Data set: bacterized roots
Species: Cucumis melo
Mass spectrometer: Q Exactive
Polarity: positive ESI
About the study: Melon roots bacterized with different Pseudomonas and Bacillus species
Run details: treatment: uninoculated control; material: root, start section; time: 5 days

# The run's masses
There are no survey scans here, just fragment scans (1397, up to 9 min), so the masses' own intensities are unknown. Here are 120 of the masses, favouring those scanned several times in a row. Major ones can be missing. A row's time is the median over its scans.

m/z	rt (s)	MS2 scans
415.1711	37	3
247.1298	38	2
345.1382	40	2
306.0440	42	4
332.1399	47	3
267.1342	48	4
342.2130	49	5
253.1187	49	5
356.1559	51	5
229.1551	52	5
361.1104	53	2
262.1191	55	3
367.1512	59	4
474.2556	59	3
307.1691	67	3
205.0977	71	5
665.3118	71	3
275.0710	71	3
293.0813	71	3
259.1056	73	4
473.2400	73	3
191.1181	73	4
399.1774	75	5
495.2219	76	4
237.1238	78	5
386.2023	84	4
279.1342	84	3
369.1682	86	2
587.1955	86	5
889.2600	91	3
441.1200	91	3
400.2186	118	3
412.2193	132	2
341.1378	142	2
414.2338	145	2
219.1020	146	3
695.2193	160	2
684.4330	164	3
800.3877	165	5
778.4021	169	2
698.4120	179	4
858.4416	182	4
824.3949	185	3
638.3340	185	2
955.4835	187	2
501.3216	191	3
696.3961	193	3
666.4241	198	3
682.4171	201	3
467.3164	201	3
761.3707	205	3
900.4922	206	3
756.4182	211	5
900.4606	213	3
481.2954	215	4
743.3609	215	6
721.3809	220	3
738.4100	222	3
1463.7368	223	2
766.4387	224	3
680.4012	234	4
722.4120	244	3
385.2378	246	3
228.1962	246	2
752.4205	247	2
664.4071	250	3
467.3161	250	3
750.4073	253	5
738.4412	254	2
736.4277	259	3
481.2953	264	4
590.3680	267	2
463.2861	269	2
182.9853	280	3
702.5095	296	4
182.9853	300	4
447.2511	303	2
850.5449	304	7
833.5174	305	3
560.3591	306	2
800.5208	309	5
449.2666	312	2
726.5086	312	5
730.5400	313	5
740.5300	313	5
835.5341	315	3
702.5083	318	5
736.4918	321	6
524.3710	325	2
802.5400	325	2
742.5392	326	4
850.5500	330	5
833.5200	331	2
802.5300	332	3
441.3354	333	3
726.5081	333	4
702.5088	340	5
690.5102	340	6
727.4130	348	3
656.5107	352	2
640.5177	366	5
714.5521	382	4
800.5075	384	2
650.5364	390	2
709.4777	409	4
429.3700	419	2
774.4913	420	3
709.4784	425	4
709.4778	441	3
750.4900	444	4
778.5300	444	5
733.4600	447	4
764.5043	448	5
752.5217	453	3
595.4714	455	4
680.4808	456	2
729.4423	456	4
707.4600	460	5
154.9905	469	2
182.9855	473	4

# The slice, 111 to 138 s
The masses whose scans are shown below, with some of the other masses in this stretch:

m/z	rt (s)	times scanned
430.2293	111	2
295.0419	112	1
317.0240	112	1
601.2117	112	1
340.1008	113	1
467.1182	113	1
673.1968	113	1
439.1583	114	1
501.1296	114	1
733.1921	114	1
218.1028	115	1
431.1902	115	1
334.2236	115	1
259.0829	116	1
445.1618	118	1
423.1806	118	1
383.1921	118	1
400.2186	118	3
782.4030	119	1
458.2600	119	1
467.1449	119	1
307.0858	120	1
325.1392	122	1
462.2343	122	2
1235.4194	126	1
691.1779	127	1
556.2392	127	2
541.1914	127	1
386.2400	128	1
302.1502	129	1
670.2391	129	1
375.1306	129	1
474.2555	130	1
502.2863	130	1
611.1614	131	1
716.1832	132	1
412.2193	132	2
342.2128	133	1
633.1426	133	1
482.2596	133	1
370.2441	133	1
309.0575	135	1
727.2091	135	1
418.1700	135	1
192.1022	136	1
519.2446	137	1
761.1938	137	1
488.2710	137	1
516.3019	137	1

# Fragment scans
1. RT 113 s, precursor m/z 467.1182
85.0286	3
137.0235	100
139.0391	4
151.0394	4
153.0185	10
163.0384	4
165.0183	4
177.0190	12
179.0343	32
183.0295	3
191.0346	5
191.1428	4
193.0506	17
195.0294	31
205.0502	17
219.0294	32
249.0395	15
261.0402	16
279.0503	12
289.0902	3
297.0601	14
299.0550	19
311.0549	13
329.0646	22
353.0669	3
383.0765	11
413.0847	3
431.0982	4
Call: C21H23O12+; most likely C21H22O12 as [M+H]+. No structure assigned. Estimated probability 0.99.
Annotated peaks: 431.0982: C21H19O10+ loss of 2 H2O; 383.0765: C20H15O8+; 329.0646: C17H13O7+; 299.0550: C16H11O6+; 297.0601: C13H13O8+; 279.0503: C13H11O7+; 261.0402: C13H9O6+; 249.0395: C12H9O6+; 219.0294: C11H7O5+; 205.0502: C11H9O4+; 195.0294: C9H7O5+; 193.0506: C10H9O4+; 191.1428: C13H19O+; 191.0346: C10H7O4+; 179.0343: C9H7O4+; 177.0190: C9H5O4+; 153.0185: C7H5O4+; 137.0235: C7H5O3+

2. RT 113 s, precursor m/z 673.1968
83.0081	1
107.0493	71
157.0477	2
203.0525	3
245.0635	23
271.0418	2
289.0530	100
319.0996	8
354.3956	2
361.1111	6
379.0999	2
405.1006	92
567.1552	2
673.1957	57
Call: C27H38NaO18+; most likely C27H38O18 as [M+Na]+. No structure assigned. Estimated probability 0.93.
Annotated peaks: 673.1957: C27H38NaO18+ (precursor); 405.1006: C14H22NaO12+; 361.1111: C13H22NaO10+; 319.0996: C11H20NaO9+; 289.0530: C9H14NaO9+; 245.0635: C8H14NaO7+; 107.0493: C7H7O+

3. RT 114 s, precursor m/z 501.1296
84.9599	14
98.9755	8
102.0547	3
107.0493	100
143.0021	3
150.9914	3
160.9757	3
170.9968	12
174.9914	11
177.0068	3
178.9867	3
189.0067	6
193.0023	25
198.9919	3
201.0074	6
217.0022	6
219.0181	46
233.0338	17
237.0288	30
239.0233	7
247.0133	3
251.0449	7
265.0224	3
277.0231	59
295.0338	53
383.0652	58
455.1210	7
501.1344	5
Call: Likely metal adduct ion. Estimated probability 0.53.

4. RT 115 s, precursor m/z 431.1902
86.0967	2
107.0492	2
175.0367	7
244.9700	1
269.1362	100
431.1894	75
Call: Best ion formula, uncertain: C18H32NaO10+. Estimated probability 0.59.
Annotated peaks: 431.1894: C18H32NaO10+ (precursor); 269.1362: C12H22NaO5+

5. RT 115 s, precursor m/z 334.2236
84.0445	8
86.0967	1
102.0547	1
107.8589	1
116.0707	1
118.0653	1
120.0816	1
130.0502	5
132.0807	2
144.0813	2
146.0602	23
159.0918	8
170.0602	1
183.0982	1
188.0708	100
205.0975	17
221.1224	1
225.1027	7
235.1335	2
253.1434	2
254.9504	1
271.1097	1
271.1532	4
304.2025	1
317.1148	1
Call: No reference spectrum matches. Formula: undetermined. Small ions: 159.0918 C10H11N2+, 130.0502 C5H8NO3+, 84.0445 C4H6NO+.

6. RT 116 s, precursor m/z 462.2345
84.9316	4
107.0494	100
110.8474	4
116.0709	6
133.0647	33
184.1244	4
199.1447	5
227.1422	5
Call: Best ion formula, uncertain: C21H36NO10+. Estimated probability 0.76.
Annotated peaks: 133.0647: C9H9O+; 116.0709: C5H10NO2+; 107.0494: C7H7O+

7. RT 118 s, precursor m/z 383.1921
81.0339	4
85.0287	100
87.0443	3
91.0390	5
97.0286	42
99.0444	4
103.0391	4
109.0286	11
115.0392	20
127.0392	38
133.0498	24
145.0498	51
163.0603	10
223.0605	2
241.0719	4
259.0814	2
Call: C16H31O10+; most likely C16H30O10 as [M+H]+. No structure assigned. Estimated probability 0.97.
Annotated peaks: 163.0603: C6H11O5+; 145.0498: C6H9O4+; 133.0498: C5H9O4+; 127.0392: C6H7O3+; 115.0392: C5H7O3+; 109.0286: C6H5O2+; 99.0444: C5H7O2+; 97.0286: C5H5O2+; 91.0390: C3H7O3+; 85.0287: C4H5O2+

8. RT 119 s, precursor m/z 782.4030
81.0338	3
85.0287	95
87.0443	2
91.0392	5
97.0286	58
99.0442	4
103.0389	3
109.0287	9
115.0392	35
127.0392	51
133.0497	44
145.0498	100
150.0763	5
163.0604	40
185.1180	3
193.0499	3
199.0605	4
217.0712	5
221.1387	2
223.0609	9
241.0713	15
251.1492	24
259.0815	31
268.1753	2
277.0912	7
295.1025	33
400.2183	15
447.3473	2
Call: Elutes with scan 7, and together they fit one molecule, C16H30O10, as [M+H]+ there and [2M+NH4]+ here. The ion is then C32H64NO20+.
Annotated peaks: 400.2183: C16H34NO10+; 295.1025: C11H19O9+; 277.0912: C11H17O8+; 259.0815: C11H15O7+; 251.1492: C11H23O6+; 241.0713: C11H13O6+; 223.0609: C11H11O5+; 217.0712: C9H13O6+; 163.0604: C6H11O5+; 150.0763: C5H12NO4+; 145.0498: C6H9O4+; 133.0497: C5H9O4+; 127.0392: C6H7O3+; 115.0392: C5H7O3+; 109.0287: C6H5O2+; 99.0442: C5H7O2+; 97.0286: C5H5O2+; 91.0392: C3H7O3+; 85.0287: C4H5O2+

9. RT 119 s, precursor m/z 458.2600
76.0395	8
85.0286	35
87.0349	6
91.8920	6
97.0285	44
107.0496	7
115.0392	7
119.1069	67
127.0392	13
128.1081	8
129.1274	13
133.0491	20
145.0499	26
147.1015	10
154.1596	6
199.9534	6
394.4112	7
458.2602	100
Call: C19H40NO11+; most likely C19H36O11 as [M+NH4]+. No structure assigned. Estimated probability 0.95.
Annotated peaks: 458.2602: C19H40NO11+ (precursor); 154.1596: C10H20N+; 147.1015: C7H15O3+; 145.0499: C6H9O4+; 133.0491: C5H9O4+; 129.1274: C8H17O+; 127.0392: C6H7O3+; 119.1069: C6H15O2+; 115.0392: C5H7O3+; 107.0496: C7H7O+; 97.0285: C5H5O2+; 85.0286: C4H5O2+

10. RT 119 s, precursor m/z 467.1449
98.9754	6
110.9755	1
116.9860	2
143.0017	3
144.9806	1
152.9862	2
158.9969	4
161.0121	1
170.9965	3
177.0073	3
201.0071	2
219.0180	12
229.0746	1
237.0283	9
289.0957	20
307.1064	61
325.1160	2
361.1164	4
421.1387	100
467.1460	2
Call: Likely metal adduct ion. Estimated probability 0.72.

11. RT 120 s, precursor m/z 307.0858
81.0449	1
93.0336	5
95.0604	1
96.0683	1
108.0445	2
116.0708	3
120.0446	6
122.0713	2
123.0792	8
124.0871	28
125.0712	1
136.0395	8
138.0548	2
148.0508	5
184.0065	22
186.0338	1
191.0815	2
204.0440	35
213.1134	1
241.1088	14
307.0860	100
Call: [M+H]+ of C13H14N4O3S, probably Cc1cc(C)nc(NS(=O)(=O)c2ccc(NC=O)cc2)n1. Estimated probability 0.73. Class: Benzene and substituted derivatives.
Ranked candidates for C13H14N4O3S [M+H]+: Cc1cc(C)nc(NS(=O)(=O)c2ccc(NC=O)cc2)n1, p=73%; other, p=27%
Annotated peaks: 307.0860: C13H15N4O3S+ (precursor); 241.1088: C13H13N4O+ loss of H2O2S; 204.0440: C6H10N3O3S+; 191.0815: C10H11N2O2+; 184.0065: C7H6NO3S+ (piece *S(=O)(=O)c1ccc(NC=O)cc1); 148.0508: C7H6N3O+; 138.0548: C7H8NO2+; 136.0395: C7H6NO2+; 124.0871: C6H10N3+ (piece *Nc1nc(C)cc(C)n1); 123.0792: C6H9N3+•; 122.0713: C6H8N3+ (piece *Nc1nc(C)cc(C)n1); 120.0446: C7H6NO+ (piece *c1ccc(NC=O)cc1); 116.0708: C5H10NO2+; 108.0445: C6H6NO+; 95.0604: C5H7N2+; 93.0336: C6H5O+

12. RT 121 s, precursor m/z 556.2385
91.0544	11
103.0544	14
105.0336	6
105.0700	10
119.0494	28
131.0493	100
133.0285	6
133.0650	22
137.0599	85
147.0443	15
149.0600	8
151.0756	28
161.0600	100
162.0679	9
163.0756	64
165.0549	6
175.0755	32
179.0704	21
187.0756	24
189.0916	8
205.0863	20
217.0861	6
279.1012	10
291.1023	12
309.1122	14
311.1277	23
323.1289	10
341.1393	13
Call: [M+NH4]+ of C26H34O12; a weak lead is COc1cc(C(OC2OC(CO)C(O)C(O)C2O)C(CO)Oc2ccc(C=CCO)cc2OC)ccc1O or something close to it. Estimated probability 0.53.
Annotated peaks: 291.1023: C19H15O3+; 279.1012: C18H15O3+; 217.0861: C13H13O3+; 205.0863: C12H13O3+; 189.0916: C12H13O2+; 187.0756: C12H11O2+; 179.0704: C10H11O3+; 175.0755: C11H11O2+; 165.0549: C9H9O3+; 163.0756: C10H11O2+; 161.0600: C10H9O2+; 151.0756: C9H11O2+; 149.0600: C9H9O2+; 147.0443: C9H7O2+; 137.0599: C8H9O2+; 133.0650: C9H9O+; 133.0285: C8H5O2+; 131.0493: C9H7O+; 119.0494: C8H7O+; 105.0700: C8H9+; 105.0336: C7H5O+; 103.0544: C8H7+; 91.0544: C7H7+

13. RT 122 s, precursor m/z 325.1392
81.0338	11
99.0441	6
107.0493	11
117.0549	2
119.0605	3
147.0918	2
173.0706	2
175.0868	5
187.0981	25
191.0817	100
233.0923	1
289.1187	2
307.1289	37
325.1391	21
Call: Tentatively Quinoxalinedione + 2Methyl +, Cc1cc2[nH]c(=O)c(=O)n(CC(O)C(O)C(O)CO)c2cc1C (C15H20N2O6, [M+H]+). This scan alone may not settle the call. Estimated probability 0.66.
Ranked candidates for C15H20N2O6 [M+H]+: Quinoxalinedione + 2Methyl +, Cc1cc2[nH]c(=O)c(=O)n(CC(O)C(O)C(O)CO)c2cc1C, p=66%; other, p=34%
Annotated peaks: 325.1391: C15H21N2O6+ (precursor); 307.1289: C15H19N2O5+ loss of H2O; 191.0817: C10H11N2O2+; 175.0868: C10H11N2O+; 107.0493: C7H7O+; 99.0441: C5H7O2+; 81.0338: C5H5O+

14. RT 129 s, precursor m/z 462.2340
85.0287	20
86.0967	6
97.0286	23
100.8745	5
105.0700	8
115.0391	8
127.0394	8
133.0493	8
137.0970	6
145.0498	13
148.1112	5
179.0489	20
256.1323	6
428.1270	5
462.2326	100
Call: Ion formula C21H36NO10+; adduct and structure open. Estimated probability 0.99.
Annotated peaks: 462.2326: C21H36NO10+ (precursor); 179.0489: C13H7O+; 145.0498: C6H9O4+; 137.0970: C9H13O+; 133.0493: C5H9O4+; 127.0394: C6H7O3+; 115.0391: C5H7O3+; 105.0700: C8H9+; 97.0286: C5H5O2+; 85.0287: C4H5O2+

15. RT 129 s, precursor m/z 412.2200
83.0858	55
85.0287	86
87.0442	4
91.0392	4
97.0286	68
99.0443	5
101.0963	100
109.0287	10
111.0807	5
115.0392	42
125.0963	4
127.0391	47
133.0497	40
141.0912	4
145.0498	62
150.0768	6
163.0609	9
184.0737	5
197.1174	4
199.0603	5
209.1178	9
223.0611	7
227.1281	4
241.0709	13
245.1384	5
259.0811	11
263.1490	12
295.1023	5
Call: Likely 3-Hexenylvicianoside, CCC=CCCOC1OC(COC2OCC(O)C(O)C2O)C(O)C(O)C1O or a close isomer (C17H30O10, [M+NH4]+). Estimated probability 0.73.
Ranked candidates for C17H30O10 [M+NH4]+: 3-Hexenylvicianoside, CCC=CCCOC1OC(COC2OCC(O)C(O)C2O)C(O)C(O)C1O, p=39%; CCC=CCCOC1OC(COC2OC(CO)C(O)C2O)C(O)C(O)C1O, p=9%; CCC=CCCOC1OC(COC2OCC(O)(CO)C2O)C(O)C(O)C1O, p=4%; other, p=48%
Annotated peaks: 295.1023: C11H19O9+; 263.1490: C12H23O6+; 245.1384: C12H21O5+; 223.0611: C11H11O5+; 209.1178: C12H17O3+; 199.0603: C9H11O5+; 197.1174: C11H17O3+; 163.0609: C6H11O5+; 150.0768: C5H12NO4+; 145.0498: C6H9O4+; 141.0912: C8H13O2+; 133.0497: C5H9O4+; 127.0391: C6H7O3+; 125.0963: C8H13O+; 115.0392: C5H7O3+; 111.0807: C7H11O+; 109.0287: C6H5O2+; 101.0963: C6H13O+; 99.0443: C5H7O2+; 97.0286: C5H5O2+; 91.0392: C3H7O3+; 85.0287: C4H5O2+; 83.0858: C6H11+

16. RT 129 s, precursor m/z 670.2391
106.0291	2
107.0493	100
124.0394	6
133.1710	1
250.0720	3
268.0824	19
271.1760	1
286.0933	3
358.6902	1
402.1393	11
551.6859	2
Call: Ion formula C30H40NO16+; adduct and structure open. Estimated probability 0.99.
Annotated peaks: 402.1393: C17H24NO10+; 268.0824: C12H14NO6+; 124.0394: C6H6NO2+; 107.0493: C7H7O+

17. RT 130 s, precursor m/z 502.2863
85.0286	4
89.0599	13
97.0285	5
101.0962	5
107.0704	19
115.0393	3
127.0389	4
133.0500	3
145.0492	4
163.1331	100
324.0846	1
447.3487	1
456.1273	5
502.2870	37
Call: Best ion formula, uncertain: C21H44NO12+. Estimated probability 0.68.
Annotated peaks: 502.2870: C21H44NO12+ (precursor); 163.1331: C8H19O3+; 107.0704: C4H11O3+; 101.0962: C6H13O+; 97.0285: C5H5O2+; 89.0599: C4H9O2+; 85.0286: C4H5O2+

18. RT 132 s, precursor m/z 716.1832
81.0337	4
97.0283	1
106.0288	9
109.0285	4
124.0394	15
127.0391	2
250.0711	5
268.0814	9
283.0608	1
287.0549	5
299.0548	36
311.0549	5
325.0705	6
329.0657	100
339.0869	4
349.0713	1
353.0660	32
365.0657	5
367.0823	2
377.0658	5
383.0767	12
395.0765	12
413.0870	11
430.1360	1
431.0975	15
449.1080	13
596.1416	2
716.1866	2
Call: C33H34NO17+; most likely C33H33NO17 as [M+H]+. No structure assigned. Estimated probability 0.86. Class: Flavonoids.
Annotated peaks: 716.1866: C33H34NO17+ (precursor); 449.1080: C21H21O11+; 431.0975: C21H19O10+; 413.0870: C21H17O9+; 395.0765: C21H15O8+; 383.0767: C20H15O8+; 377.0658: C21H13O7+; 365.0657: C20H13O7+; 353.0660: C19H13O7+; 329.0657: C17H13O7+; 325.0705: C18H13O6+; 311.0549: C17H11O6+; 299.0548: C16H11O6+; 287.0549: C15H11O6+; 268.0814: C12H14NO6+; 250.0711: C12H12NO5+; 124.0394: C6H6NO2+; 106.0288: C6H4NO+

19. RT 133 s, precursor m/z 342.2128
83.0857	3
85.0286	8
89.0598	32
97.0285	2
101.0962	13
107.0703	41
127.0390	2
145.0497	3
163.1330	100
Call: Likely CCCCOCCOCCOC1OC(CO)C(O)C(O)C1O or a close isomer (C14H28O8, [M+NH4]+). Estimated probability 0.74. Class: Organooxygen compounds.
Annotated peaks: 163.1330: C8H19O3+; 107.0703: C4H11O3+; 101.0962: C6H13O+; 89.0598: C4H9O2+; 85.0286: C4H5O2+

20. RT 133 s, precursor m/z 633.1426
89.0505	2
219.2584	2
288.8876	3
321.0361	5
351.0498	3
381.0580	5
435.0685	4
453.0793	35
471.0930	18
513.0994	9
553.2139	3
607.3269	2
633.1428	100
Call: [M+Na]+ of C27H30O16; a weak lead is Lutonarin, O=c1cc(-c2ccc(O)c(O)c2)oc2cc(OC3OC(CO)C(O)C(O)C3O)c(C3OC(CO)C(O)C(O)C3O)c(O)c12 or something close to it. Estimated probability 0.53. Class: Flavonoids.
Ranked candidates for C27H30O16 [M+Na]+: Lutonarin, O=c1cc(-c2ccc(O)c(O)c2)oc2cc(OC3OC(CO)C(O)C(O)C3O)c(C3OC(CO)C(O)C(O)C3O)c(O)c12, p=20%; Meloside L, O=c1cc(-c2ccc(O)c(O)c2)oc2cc(O)c(C3OC(CO)C(O)C(O)C3OC3OC(CO)C(O)C(O)C3O)c(O)c12, p=6%; 2''-O-Galactopyranosylorientin, O=c1cc(-c2ccc(O)c(O)c2)oc2c(C3OC(CO)C(O)C(O)C3OC3OC(CO)C(O)C(O)C3O)c(O)cc(O)c12, p=4%; other, p=70%
Annotated peaks: 633.1428: C27H30NaO16+ (precursor); 513.0994: C23H22NaO12+; 471.0930: C23H19O11+; 453.0793: C21H18NaO10+; 435.0685: C21H16NaO9+; 381.0580: C18H14NaO8+; 351.0498: C19H11O7+; 321.0361: C16H10NaO6+

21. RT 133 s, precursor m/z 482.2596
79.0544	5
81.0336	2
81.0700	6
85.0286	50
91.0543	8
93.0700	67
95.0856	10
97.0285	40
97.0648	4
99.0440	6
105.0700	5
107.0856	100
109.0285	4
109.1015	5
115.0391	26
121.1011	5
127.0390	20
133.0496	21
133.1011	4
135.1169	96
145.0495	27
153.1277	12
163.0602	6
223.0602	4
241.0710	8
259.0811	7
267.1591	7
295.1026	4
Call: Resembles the [M+NH4]+ spectrum of [(1S,5R)-6,6-Dimethylbicyclo[3.1.1]hept-2-en-2-yl]methyl 6-O-alpha-L-arabinopyranosyl-beta-D-glucopyranoside (CC1(C)C2CC=C(COC3OC(COC4OCC(O)C(O)C4O)C(O)C(O)C3O)C1C2, m/z 464.2490); the precursor differs by +H2O. That gives C21H40NO11+. Treat the relationship as a lead only.
Annotated peaks: 295.1026: C11H19O9+; 259.0811: C11H15O7+; 241.0710: C11H13O6+; 223.0602: C11H11O5+; 163.0602: C6H11O5+; 153.1277: C10H17O+; 145.0495: C6H9O4+; 135.1169: C10H15+; 133.0496: C5H9O4+; 127.0390: C6H7O3+; 115.0391: C5H7O3+; 109.0285: C6H5O2+; 107.0856: C8H11+; 105.0700: C8H9+; 99.0440: C5H7O2+; 97.0648: C6H9O+; 97.0285: C5H5O2+; 93.0700: C7H9+; 91.0543: C7H7+; 85.0286: C4H5O2+; 81.0336: C5H5O+; 79.0544: C6H7+

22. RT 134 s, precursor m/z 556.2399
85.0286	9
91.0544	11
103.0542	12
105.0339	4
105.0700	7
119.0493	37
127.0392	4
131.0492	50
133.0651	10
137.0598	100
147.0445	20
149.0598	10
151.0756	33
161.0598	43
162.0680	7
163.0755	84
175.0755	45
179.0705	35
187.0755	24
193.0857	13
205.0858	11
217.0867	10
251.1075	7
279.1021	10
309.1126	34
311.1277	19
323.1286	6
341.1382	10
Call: [M+NH4]+ of C26H34O12; a weak lead is COc1cc(C(OC2OC(CO)C(O)C(O)C2O)C(CO)Oc2ccc(C=CCO)cc2OC)ccc1O or something close to it. Estimated probability 0.53.
Annotated peaks: 279.1021: C18H15O3+; 251.1075: C17H15O2+; 217.0867: C13H13O3+; 205.0858: C12H13O3+; 193.0857: C11H13O3+; 187.0755: C12H11O2+; 179.0705: C10H11O3+; 175.0755: C11H11O2+; 163.0755: C10H11O2+; 161.0598: C10H9O2+; 151.0756: C9H11O2+; 149.0598: C9H9O2+; 147.0445: C9H7O2+; 137.0598: C8H9O2+; 133.0651: C9H9O+; 131.0492: C9H7O+; 119.0493: C8H7O+; 105.0700: C8H9+; 103.0542: C8H7+; 91.0544: C7H7+; 85.0286: C4H5O2+

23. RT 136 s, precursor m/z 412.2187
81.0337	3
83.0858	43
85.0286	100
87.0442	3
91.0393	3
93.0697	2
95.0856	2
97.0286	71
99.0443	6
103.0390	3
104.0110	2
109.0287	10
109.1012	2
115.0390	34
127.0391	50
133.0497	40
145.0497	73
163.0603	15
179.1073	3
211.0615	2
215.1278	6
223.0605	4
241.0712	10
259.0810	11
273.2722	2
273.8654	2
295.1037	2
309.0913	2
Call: Likely 3-Hexenylvicianoside, CCC=CCCOC1OC(COC2OCC(O)C(O)C2O)C(O)C(O)C1O or a close isomer (C17H30O10, [M+NH4]+). Estimated probability 0.75. Class: Fatty Acyls.
Ranked candidates for C17H30O10 [M+NH4]+: 3-Hexenylvicianoside, CCC=CCCOC1OC(COC2OCC(O)C(O)C2O)C(O)C(O)C1O, p=40%; CCC=CCCOC1OC(COC2OC(CO)C(O)C2O)C(O)C(O)C1O, p=9%; CCC=CCCOC1OC(COC2OCC(O)(CO)C2O)C(O)C(O)C1O, p=4%; other, p=47%
Annotated peaks: 215.1278: C11H19O4+; 163.0603: C6H11O5+; 145.0497: C6H9O4+; 133.0497: C5H9O4+; 127.0391: C6H7O3+; 115.0390: C5H7O3+; 109.0287: C6H5O2+; 99.0443: C5H7O2+; 97.0286: C5H5O2+; 85.0286: C4H5O2+; 83.0858: C6H11+

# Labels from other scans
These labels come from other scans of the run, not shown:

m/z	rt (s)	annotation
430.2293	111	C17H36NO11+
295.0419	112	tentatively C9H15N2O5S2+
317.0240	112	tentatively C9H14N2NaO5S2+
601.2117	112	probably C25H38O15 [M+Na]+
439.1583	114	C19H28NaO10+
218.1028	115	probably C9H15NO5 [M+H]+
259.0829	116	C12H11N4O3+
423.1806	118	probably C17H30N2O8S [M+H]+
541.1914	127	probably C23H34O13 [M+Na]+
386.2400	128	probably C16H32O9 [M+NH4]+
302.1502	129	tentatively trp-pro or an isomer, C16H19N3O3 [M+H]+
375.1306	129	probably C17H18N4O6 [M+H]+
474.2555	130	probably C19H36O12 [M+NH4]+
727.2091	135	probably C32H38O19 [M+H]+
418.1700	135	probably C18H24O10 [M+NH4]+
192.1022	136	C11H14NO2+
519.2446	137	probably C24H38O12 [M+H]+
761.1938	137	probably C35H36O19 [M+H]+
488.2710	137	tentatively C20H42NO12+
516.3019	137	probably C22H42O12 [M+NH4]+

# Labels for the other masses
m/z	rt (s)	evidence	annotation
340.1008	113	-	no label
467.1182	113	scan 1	probably C21H22O12 [M+H]+
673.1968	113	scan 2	probably C27H38O18 [M+Na]+
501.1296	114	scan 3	probably a metal adduct ion
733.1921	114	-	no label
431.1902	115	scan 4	tentatively C18H32NaO10+
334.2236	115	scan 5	no label
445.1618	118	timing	probably [M+Na]+ of the molecule that gives 423.1806 (C17H30N2O8S)
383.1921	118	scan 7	probably C16H30O10 [M+H]+
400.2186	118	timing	probably [M+NH4]+ of the molecule that gives 383.1921 (C16H30O10)
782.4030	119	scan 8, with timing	probably [2M+NH4]+ of the molecule that gives 383.1921 (C16H30O10)
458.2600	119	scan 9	probably C19H36O11 [M+NH4]+
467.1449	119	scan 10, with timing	probably [M+2Na-H]+ of the molecule that gives 423.1806 (C17H30N2O8S)
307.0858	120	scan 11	likely Cc1cc(C)nc(NS(=O)(=O)c2ccc(NC=O)cc2)n1, C13H14N4O3S [M+H]+
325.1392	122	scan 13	tentatively Quinoxalinedione + 2Methyl +, C15H20N2O6 [M+H]+
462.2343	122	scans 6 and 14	tentatively C21H36NO10+
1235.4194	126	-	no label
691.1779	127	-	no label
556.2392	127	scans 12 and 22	tentatively COc1cc(C(OC2OC(CO)C(O)C(O)C2O)C(CO)Oc2ccc(C=CCO)cc2OC)ccc1O or an isomer, C26H34O12 [M+NH4]+
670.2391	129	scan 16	C30H40NO16+
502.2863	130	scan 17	tentatively C21H44NO12+
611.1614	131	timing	probably [M+H]+ of the molecule that gives 633.1426 (tentatively Lutonarin or an isomer)
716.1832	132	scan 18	probably C33H33NO17 [M+H]+
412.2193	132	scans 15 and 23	likely 3-Hexenylvicianoside or an isomer, C17H30O10 [M+NH4]+
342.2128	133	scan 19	likely CCCCOCCOCCOC1OC(CO)C(O)C(O)C1O or an isomer, C14H28O8 [M+NH4]+, usually a lab contaminant
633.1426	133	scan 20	tentatively Lutonarin or an isomer, C27H30O16 [M+Na]+
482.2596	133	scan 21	C21H40NO11+
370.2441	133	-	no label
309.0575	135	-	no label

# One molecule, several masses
- At 118 s, 3 masses probably come from one molecule, C17H30N2O8S: 423.1806 [M+H]+, 445.1618 [M+Na]+ and 467.1449 [M+2Na-H]+.
- At 118 s, 3 masses probably come from one molecule, C16H30O10: 383.1921 [M+H]+, 400.2186 [M+NH4]+ and 782.4030 [2M+NH4]+.
- At 133 s, 2 masses probably come from one molecule, tentatively Lutonarin or an isomer (C27H30O16): 633.1426 [M+Na]+ and 611.1614 [M+H]+.